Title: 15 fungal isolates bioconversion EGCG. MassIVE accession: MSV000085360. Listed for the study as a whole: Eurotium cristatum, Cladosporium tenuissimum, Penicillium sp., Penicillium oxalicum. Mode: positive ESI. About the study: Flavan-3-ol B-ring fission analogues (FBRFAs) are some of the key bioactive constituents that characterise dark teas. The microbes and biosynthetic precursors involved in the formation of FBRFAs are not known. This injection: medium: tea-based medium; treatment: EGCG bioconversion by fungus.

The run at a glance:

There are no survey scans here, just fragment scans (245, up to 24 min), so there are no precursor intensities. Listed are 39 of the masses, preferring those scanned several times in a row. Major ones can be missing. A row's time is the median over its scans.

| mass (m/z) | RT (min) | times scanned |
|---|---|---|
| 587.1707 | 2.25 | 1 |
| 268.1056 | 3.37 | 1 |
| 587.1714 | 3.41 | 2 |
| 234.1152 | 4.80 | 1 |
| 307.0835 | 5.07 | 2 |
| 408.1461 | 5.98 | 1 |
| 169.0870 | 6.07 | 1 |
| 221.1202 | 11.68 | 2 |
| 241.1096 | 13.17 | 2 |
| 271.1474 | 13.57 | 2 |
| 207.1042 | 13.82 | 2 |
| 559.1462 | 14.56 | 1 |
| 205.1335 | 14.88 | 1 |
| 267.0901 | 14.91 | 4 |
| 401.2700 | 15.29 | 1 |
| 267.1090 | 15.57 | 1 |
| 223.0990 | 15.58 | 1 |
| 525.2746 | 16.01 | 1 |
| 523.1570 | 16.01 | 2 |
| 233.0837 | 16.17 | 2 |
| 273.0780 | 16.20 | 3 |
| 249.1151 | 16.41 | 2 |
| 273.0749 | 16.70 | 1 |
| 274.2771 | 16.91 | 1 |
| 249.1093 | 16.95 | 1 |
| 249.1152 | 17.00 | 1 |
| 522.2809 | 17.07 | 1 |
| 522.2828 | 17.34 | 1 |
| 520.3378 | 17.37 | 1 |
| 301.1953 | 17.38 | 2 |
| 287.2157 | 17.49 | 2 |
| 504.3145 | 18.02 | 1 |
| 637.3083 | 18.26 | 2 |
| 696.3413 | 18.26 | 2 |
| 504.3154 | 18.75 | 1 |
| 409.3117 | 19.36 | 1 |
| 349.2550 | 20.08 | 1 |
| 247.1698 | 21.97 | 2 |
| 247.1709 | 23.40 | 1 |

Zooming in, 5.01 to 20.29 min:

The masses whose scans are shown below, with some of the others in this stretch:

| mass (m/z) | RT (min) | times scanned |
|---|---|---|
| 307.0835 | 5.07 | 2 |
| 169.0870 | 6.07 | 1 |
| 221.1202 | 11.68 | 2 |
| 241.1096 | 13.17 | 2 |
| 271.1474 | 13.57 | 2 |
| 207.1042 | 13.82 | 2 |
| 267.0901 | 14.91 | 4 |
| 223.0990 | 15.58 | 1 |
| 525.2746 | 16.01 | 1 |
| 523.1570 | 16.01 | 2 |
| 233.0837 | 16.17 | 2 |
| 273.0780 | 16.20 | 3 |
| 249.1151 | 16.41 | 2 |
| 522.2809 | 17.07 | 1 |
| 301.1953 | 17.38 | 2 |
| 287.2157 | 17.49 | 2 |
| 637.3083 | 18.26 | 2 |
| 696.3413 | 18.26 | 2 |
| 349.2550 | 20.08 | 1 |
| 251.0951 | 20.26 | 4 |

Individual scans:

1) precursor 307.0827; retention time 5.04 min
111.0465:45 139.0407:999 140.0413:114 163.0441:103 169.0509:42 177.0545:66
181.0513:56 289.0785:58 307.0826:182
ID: [M+H]+ of Epigallocatechin (C15H14O7); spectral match. Oc1cc(O)c2c(c1)OC(c1cc(O)c(O)c(O)c1)C(O)C2. Compound class: Phenylpropanoids and polyketides / Flavonoids.
Peak assignments: 307.0826 C15H15O7+ precursor; 181.0513 C9H9O4+ (*C1Oc2cc(O)cc(O)c2CC1O); 177.0545 C10H9O3+ (C5H6O4 lost); 169.0509 C8H9O4+ (C7H6O3 lost); 139.0407 C7H7O3+ (C8H8O4 lost)

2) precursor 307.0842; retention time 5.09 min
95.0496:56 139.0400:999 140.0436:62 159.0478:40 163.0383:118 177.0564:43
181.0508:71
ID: Epigallocatechin, C15H14O7, [M+H]+, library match (level 2). SMILES Oc1cc(O)c2c(c1)OC(c1cc(O)c(O)c(O)c1)C(O)C2. Compound class: Phenylpropanoids and polyketides / Flavonoids.
Peak assignments: 181.0508 C9H9O4+ (*C1Oc2cc(O)cc(O)c2CC1O); 177.0564 C10H9O3+ (C5H6O4 lost); 163.0383 C9H7O3+ (C6H8O4 lost); 139.0400 C7H7O3+ (C8H8O4 lost); 95.0496 C6H7O+

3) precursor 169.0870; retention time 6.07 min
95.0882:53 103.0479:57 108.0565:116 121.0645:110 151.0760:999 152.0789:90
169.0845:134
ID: Ion C9H13O3+, likely [M+H]+ of C9H12O3; structure open.
Chance of each structure for C9H12O3 [M+H]+: (3,5-dimethoxyphenyl)methan-1-ol, COc1cc(CO)cc(OC)c1 0.11; 1,5-dimethyl-8-oxabicyclo[3.2.1]octane-3,6-dione, CC12CC(=O)CC(C)(O1)C(=O)C2 0.04; other 0.85
Peak assignments: 169.0845 C9H13O3+ precursor; 151.0760 C9H11O2+ (H2O lost); 121.0645 C8H9O+ (CH4O2 lost)

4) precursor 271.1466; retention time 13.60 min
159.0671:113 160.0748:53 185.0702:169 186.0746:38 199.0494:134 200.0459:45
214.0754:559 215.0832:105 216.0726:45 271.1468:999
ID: Quinolactacin A, C16H18N2O2, [M+H]+, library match (level 2). SMILES CCC(C)C1NC(=O)c2c1n(C)c1ccccc1c2=O. Compound class: Organoheterocyclic compounds > Quinolines and derivatives.
Peak assignments: 271.1468 C16H19N2O2+ precursor; 215.0832 C12H11N2O2+ (*C1NC(=O)c2c1n(C)c1ccccc1c2=O); 199.0494 C11H7N2O2+ (C5H12 lost); 185.0702 C11H9N2O+ (C5H10O lost); 160.0748 C10H10NO+ (C6H9NO lost)

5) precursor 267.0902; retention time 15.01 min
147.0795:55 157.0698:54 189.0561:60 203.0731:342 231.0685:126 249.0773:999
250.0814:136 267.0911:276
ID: Formula C13H15ClN2O2 ([M+H]+), rings plus double bonds: 7. No structure assigned.
Peak assignments: 267.0911 C13H16ClN2O2+ precursor; 249.0773 C13H14ClN2O+ (H2O lost); 231.0685 C13H12ClN2+ (2 H2O lost); 147.0795 C10H11O+ (C3H5ClN2O lost)

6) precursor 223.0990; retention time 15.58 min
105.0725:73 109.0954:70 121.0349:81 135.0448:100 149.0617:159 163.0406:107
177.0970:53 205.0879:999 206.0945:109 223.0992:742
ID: Ion C12H15O4+, likely [M+H]+ of C12H14O4; structure open.
Peak assignments: 223.0992 C12H15O4+ precursor; 205.0879 C12H13O3+ (H2O lost); 163.0406 C9H7O3+ (C3H8O lost); 135.0448 C8H7O2+ (C4H8O2 lost)

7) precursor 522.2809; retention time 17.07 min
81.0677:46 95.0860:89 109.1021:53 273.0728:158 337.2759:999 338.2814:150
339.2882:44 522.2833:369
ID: The ion is C24H45NO9P+. Likely class: Glycerophospholipids.
Peak assignments: 522.2833 C24H45NO9P+ precursor; 339.2882 C21H39O3+ (C3H6NO6P lost); 337.2759 C21H37O3+ (C3H8NO6P lost); 109.1021 C8H13+; 95.0860 C7H11+

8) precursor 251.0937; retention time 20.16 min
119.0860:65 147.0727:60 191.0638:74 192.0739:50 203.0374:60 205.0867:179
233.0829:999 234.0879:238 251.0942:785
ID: Level 3: C13H14O5 | [M+H]+ | Citrinin or isomer | CC1=c2c(C)c(O)c(C(=O)O)c(O)c2=COC1C.
Peak assignments: 251.0942 C13H15O5+ precursor; 233.0829 C13H13O4+ (H2O lost); 205.0867 C12H13O3+ (CH2O2 lost); 119.0860 C9H11+ (C4H4O5 lost)

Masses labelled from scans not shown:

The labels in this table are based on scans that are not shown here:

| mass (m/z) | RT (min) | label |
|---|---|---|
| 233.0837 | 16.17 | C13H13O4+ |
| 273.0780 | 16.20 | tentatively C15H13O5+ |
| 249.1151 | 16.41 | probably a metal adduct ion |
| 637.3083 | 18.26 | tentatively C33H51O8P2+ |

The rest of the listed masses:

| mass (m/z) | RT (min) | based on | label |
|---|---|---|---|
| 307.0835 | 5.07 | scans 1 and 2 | putatively Epigallocatechin, C15H14O7 [M+H]+ |
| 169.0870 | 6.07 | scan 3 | probably C9H12O3 [M+H]+ |
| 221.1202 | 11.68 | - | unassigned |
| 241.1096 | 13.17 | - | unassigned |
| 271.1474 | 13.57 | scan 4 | putatively Quinolactacin A, C16H18N2O2 [M+H]+ |
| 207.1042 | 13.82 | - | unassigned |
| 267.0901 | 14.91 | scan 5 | probably C13H15ClN2O2 [M+H]+ |
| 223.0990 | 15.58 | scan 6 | probably C12H14O4 [M+H]+ |
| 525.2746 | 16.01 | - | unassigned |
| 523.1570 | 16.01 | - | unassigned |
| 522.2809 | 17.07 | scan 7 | C24H45NO9P+ |
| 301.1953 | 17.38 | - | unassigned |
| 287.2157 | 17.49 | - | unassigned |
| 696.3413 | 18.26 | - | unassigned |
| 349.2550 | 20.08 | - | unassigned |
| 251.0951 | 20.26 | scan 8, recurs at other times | tentatively Citrinin or an isomer, C13H14O5 [M+H]+ (perhaps background, or a peak's tail) |